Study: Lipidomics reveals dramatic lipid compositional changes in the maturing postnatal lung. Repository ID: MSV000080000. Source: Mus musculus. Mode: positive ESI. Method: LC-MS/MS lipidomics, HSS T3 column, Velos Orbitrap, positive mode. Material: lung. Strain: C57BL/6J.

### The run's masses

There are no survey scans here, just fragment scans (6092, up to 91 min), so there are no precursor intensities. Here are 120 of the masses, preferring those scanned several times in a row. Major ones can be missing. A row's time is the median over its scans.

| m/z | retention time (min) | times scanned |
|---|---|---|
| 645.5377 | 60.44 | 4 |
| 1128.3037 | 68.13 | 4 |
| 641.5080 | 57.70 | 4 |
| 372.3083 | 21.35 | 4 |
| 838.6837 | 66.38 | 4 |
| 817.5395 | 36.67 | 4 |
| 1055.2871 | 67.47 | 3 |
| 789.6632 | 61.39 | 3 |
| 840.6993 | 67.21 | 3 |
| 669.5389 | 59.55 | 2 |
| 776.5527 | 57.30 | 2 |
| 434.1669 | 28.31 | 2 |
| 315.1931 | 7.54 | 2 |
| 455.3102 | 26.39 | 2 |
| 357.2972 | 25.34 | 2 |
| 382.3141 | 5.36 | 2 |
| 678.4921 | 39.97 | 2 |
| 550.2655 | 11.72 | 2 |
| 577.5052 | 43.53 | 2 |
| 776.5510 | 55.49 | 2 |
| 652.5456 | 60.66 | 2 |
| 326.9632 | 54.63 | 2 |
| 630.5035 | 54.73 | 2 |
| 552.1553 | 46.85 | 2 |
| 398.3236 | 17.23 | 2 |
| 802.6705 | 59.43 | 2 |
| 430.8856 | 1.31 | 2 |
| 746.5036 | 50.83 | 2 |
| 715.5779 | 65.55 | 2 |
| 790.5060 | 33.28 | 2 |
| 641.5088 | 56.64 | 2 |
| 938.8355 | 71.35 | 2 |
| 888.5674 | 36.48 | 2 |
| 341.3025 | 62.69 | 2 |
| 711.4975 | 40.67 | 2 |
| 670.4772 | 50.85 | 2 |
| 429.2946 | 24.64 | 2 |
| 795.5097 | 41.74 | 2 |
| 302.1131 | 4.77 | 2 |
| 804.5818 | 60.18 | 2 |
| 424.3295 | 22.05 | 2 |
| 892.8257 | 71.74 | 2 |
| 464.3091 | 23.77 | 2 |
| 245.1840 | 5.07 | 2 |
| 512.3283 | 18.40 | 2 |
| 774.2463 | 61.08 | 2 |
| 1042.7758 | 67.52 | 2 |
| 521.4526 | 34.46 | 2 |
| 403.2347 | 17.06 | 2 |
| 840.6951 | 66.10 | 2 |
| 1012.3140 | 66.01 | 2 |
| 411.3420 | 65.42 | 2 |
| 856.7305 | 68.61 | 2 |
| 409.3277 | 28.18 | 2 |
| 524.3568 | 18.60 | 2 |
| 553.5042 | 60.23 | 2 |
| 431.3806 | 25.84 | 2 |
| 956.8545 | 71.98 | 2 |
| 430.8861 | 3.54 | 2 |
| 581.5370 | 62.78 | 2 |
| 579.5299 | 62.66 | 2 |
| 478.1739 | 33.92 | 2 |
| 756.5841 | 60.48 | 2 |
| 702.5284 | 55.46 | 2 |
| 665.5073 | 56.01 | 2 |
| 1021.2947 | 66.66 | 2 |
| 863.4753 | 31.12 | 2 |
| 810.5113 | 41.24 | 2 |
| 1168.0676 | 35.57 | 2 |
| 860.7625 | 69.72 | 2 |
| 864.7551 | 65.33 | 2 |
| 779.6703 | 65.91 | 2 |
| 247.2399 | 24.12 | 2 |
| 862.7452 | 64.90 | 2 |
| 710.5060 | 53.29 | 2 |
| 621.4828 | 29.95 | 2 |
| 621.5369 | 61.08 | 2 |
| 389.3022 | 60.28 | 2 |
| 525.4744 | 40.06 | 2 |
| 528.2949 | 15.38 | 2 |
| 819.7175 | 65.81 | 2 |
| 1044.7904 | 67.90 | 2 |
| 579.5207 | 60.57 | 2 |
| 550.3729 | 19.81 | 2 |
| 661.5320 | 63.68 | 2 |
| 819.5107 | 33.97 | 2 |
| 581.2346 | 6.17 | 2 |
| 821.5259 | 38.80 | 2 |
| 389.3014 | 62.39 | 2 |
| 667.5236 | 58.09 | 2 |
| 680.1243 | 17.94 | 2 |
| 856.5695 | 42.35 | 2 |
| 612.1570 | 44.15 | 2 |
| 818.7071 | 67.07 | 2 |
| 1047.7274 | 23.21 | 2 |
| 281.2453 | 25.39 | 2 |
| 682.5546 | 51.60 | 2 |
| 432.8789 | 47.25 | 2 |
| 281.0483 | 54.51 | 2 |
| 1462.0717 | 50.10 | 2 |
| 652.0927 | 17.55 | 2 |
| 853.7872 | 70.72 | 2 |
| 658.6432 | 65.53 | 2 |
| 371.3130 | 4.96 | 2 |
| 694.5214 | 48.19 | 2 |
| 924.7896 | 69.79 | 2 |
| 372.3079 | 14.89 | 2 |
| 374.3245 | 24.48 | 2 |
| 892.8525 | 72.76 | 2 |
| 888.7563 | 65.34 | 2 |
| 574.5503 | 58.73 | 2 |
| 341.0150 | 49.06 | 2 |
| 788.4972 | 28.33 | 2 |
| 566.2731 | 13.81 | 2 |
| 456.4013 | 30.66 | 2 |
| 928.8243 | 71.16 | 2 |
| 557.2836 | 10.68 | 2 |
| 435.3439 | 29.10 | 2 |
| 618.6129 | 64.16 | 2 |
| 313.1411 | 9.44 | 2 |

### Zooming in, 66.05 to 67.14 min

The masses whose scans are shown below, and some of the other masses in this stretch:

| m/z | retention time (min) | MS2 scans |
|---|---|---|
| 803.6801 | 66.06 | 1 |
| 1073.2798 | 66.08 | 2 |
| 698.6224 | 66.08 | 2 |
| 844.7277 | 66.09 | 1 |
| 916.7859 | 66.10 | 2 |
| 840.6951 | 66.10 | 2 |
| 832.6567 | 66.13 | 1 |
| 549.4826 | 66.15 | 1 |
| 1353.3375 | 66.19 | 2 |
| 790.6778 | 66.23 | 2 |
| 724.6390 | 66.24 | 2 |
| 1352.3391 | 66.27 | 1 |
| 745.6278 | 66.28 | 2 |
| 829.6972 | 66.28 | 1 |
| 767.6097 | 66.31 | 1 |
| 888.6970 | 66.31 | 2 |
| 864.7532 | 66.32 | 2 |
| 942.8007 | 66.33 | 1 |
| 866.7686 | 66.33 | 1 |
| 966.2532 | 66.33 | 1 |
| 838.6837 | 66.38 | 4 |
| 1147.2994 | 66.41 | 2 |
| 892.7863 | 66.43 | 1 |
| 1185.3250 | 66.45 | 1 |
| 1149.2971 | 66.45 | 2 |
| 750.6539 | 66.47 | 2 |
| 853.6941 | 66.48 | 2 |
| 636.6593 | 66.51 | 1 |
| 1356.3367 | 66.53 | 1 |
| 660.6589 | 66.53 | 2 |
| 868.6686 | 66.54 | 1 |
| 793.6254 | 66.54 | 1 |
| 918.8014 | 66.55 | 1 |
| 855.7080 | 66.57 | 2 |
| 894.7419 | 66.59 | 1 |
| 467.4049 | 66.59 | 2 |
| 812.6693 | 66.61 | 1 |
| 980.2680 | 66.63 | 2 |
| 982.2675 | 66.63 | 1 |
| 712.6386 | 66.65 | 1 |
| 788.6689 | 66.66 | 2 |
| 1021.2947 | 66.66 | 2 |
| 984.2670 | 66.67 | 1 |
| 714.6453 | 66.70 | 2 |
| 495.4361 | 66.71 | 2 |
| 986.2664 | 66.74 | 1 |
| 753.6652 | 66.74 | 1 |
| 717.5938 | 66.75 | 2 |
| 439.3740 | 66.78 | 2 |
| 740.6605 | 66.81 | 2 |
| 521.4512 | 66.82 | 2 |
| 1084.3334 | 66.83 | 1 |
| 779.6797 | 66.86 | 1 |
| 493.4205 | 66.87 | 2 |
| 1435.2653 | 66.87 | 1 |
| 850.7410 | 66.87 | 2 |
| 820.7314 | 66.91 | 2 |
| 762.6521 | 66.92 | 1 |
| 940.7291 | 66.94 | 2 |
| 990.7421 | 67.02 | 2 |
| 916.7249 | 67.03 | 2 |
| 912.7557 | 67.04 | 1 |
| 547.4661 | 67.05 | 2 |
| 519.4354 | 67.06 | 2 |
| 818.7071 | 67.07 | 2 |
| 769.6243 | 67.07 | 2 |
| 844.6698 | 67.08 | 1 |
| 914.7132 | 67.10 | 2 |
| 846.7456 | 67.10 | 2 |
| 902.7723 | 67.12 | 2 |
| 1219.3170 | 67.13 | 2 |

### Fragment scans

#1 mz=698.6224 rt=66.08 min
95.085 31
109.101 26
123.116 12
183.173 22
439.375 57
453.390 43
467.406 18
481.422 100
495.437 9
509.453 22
Level 3: TG 39:0 | C42H80O6 | [M+NH4]+. Sum composition; the individual chains are not resolved.

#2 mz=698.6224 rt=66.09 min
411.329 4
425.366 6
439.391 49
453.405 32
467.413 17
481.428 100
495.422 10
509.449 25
The ion is C42H84NO6+. A better scan would help confirm this.

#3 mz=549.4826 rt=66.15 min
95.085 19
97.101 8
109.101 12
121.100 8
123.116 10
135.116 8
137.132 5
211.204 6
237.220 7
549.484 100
Likely formula C35H66O5 ([M+H-H2O]+, ion C35H65O4+). Class: Glycerolipids.

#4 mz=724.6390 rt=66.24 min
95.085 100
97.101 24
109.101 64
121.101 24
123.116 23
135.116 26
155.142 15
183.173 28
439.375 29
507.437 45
[M+NH4]+ of TG 41:1, C44H82O6 (rule-based lipid annotation).

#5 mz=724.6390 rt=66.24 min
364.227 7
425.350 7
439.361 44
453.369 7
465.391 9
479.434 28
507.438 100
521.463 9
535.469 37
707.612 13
The ion is C44H86NO6+. Class: Glycerolipids.

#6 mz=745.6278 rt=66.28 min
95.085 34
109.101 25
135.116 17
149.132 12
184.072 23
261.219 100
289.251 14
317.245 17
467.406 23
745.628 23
Ion formula probably C47H85O6+.

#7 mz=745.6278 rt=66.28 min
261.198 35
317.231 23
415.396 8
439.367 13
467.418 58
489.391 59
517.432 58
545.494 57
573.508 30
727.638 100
The ion is C47H85O6+. A better scan would help confirm this. Some main peaks are unassigned, so the spectrum may be mixed.

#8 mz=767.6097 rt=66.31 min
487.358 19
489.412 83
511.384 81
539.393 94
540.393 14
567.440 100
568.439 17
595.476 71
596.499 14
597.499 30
The ion is C47H84NaO6+. This ion alone may not settle the call.

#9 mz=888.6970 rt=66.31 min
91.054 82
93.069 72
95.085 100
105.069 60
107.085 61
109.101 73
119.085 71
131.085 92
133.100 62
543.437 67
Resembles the [M+NH4]+ spectrum of TG 58:11 (m/z 942.7545); the precursor differs by -C4H6. (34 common, 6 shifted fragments) Ion C57H94NO6+, neutral C57H90O6. The scaffold is a hypothesis.

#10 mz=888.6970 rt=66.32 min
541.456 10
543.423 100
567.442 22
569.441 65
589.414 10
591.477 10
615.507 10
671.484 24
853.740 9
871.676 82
The ion is C57H94NO6+. A better scan would help confirm this.

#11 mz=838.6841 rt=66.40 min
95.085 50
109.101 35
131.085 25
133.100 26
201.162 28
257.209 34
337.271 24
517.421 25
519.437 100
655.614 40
Level 3: TG 50:7 | C53H88O6 | [M+NH4]+.

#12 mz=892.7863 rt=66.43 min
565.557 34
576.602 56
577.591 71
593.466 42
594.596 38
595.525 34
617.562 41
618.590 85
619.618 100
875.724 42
Ion formula probably C55H106NO7+. A better scan would help confirm this.

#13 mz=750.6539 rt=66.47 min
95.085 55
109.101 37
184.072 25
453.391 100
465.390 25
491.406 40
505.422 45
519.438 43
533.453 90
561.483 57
Level 3: TG 43:2 | C46H84O6 | [M+NH4]+.

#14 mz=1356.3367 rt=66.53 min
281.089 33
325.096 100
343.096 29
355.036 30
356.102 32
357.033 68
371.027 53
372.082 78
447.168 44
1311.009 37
Ion formula probably C88H175N2O6+. This ion alone may not settle the call.

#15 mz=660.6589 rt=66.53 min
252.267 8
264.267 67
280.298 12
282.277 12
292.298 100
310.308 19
[M+H-H2O]+ of Cer 44:1;O2, C44H87NO3 (rule-based lipid annotation).

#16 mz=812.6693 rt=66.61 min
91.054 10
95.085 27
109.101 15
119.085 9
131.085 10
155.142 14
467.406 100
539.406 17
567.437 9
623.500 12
Level 3: TG 48:6 | C51H86O6 | [M+NH4]+.

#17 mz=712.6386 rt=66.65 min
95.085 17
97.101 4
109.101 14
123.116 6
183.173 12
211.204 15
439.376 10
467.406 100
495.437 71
Lipid: TG 40:0 (C43H82O6, [M+NH4]+).

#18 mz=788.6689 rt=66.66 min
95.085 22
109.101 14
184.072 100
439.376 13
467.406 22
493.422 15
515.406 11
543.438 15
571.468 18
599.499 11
triacylglycerol; TG 46:4; C49H86O6; [M+NH4]+.

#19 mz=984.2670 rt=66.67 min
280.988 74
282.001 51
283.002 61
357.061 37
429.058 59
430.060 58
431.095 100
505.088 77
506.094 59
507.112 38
Likely siloxane background ion. A better scan would help confirm this.

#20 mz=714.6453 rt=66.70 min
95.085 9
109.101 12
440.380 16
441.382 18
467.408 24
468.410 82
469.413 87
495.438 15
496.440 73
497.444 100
Ion formula probably C43H86NO6+. The selected precursor is its M+2 isotope peak.

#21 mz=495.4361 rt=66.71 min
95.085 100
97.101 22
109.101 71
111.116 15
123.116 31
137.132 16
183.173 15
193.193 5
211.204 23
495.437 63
The ion is C31H59O4+.

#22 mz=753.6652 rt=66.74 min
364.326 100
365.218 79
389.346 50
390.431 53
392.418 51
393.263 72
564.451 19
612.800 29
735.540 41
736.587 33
Ion formula probably C45H89N2O6+. This ion alone may not settle the call. Some main peaks are unassigned, so the spectrum may be mixed.

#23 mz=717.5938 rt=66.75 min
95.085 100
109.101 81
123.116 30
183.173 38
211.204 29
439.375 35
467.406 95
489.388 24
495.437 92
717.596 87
Likely formula C43H82O6 ([M+Na]+, ion C43H82NaO6+).

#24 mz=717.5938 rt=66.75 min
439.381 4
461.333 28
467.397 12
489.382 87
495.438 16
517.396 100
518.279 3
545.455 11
The ion is C43H82NaO6+. A better scan would help confirm this. Some main peaks are unassigned, so the spectrum may be mixed.

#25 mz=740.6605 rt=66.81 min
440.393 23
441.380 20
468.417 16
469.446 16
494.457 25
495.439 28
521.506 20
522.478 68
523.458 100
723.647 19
Tentative formulas, best first: C47H86N3O3+ 0.47.

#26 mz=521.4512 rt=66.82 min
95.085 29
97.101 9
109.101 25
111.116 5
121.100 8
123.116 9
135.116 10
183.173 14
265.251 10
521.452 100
The ion is C33H61O4+. Class: Glycerolipids.

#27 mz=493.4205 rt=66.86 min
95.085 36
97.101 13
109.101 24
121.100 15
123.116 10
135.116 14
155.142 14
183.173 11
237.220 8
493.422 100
The ion is C31H57O4+. Class: Glycerolipids.

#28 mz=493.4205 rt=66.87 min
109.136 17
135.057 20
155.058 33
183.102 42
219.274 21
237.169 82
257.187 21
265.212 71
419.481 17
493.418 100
Unassigned.

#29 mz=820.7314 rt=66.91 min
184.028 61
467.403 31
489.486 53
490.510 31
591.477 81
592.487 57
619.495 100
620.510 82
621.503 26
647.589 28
Ion formula probably C51H98NO6+.

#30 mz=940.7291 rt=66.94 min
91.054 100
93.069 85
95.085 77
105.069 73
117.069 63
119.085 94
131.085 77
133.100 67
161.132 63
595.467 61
Lipid: TG 58:12 (C61H94O6, [M+NH4]+).

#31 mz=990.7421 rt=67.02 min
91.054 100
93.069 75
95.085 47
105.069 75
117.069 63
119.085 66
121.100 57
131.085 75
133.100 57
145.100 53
Likely formula C65H96O6 ([M+NH4]+, ion C65H100NO6+). Class: Glycerolipids.

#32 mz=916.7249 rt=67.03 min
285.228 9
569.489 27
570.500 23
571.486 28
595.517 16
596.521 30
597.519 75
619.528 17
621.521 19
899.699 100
Neutral losses: NH3 to 899.699. Ion formula probably C59H96NO6+. The selected precursor is its M+2 isotope peak.

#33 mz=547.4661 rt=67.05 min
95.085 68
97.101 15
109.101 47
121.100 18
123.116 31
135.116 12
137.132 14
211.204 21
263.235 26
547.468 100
Likely formula C35H64O5 ([M+H-H2O]+, ion C35H63O4+). Class: Glycerolipids.

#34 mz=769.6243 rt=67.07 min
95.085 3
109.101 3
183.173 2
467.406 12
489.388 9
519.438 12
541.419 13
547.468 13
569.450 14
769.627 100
Likely formula C47H86O6 ([M+Na]+, ion C47H86NaO6+). Class: Glycerolipids.

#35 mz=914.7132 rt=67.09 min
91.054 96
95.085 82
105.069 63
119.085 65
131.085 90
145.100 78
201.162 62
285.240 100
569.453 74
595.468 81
Level 3: TG 56:11 | C59H92O6 | [M+NH4]+.

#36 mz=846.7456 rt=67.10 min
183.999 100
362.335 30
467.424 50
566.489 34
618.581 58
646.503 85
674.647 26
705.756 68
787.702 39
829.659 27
Ion formula probably C53H100NO6+.

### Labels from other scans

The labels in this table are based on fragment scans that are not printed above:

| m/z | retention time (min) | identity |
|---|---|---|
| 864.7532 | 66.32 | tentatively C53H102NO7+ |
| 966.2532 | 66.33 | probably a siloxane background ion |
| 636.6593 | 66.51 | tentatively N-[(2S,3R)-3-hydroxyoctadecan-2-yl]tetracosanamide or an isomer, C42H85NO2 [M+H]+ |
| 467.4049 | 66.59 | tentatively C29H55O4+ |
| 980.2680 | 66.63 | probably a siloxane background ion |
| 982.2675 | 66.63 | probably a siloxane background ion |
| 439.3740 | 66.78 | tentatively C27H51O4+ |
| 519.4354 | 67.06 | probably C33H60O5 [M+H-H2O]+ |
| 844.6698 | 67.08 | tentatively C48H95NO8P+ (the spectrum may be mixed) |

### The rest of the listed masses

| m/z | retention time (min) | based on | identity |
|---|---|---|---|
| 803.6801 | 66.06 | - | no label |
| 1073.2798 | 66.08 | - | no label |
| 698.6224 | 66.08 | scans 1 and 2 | TG 39:0, C42H80O6 [M+NH4]+ |
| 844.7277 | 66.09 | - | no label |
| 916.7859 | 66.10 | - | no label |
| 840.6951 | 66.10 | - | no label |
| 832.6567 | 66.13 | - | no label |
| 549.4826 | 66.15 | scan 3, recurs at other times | probably C35H66O5 [M+H-H2O]+ (perhaps background, or a peak's tail) |
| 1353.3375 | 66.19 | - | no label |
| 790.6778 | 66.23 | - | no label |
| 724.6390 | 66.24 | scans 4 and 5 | TG 41:1, C44H82O6 [M+NH4]+ |
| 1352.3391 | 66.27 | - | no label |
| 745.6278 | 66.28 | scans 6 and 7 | tentatively C47H85O6+ |
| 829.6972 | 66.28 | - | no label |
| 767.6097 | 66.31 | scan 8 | probably C47H84NaO6+ |
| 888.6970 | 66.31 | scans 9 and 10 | probably C57H90O6 [M+NH4]+ |
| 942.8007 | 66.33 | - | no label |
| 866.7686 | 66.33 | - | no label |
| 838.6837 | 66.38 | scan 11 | TG 50:7, C53H88O6 [M+NH4]+ |
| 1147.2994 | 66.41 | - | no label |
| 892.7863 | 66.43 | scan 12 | tentatively C55H106NO7+ |
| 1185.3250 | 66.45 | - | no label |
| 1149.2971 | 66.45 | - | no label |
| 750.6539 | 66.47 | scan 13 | TG 43:2, C46H84O6 [M+NH4]+ |
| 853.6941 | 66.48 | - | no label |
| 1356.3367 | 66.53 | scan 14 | tentatively C88H175N2O6+ |
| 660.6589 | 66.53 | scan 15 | Cer 44:1;O2, C44H87NO3 [M+H-H2O]+ |
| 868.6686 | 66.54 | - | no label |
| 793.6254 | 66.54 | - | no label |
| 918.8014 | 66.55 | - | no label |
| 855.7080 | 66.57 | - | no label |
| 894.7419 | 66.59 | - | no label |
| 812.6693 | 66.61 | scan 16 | TG 48:6, C51H86O6 [M+NH4]+ |
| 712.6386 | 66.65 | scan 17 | TG 40:0, C43H82O6 [M+NH4]+ |
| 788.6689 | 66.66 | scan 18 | TG 46:4, C49H86O6 [M+NH4]+ |
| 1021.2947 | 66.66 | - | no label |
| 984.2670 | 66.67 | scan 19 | probably a siloxane background ion |
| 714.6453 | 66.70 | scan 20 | perhaps an isotope peak of C43H86NO6+ |
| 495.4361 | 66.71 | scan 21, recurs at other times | C31H59O4+ (perhaps background, or a peak's tail) |
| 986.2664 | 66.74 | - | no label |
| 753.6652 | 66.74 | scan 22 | tentatively C45H89N2O6+ (the spectrum may be mixed) |
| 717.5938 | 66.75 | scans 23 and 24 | probably C43H82O6 [M+Na]+ |
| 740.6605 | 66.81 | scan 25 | no label |
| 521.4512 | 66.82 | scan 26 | C33H61O4+ |
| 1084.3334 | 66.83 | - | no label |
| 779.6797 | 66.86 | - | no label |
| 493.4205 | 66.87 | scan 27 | C31H57O4+ |
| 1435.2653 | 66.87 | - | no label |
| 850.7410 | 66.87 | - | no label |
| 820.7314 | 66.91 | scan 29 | tentatively C51H98NO6+ |
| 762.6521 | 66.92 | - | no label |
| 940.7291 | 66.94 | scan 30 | TG 58:12, C61H94O6 [M+NH4]+ |
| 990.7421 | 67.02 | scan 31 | probably C65H96O6 [M+NH4]+ |
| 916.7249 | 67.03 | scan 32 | perhaps an isotope peak of C59H96NO6+ |
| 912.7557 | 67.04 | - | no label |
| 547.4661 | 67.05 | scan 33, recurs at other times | probably C35H64O5 [M+H-H2O]+ (perhaps background, or a peak's tail) |
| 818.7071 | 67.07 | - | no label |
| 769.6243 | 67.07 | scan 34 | probably C47H86O6 [M+Na]+ |
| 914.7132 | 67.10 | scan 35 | TG 56:11, C59H92O6 [M+NH4]+ |
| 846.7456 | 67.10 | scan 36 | tentatively C53H100NO6+ |
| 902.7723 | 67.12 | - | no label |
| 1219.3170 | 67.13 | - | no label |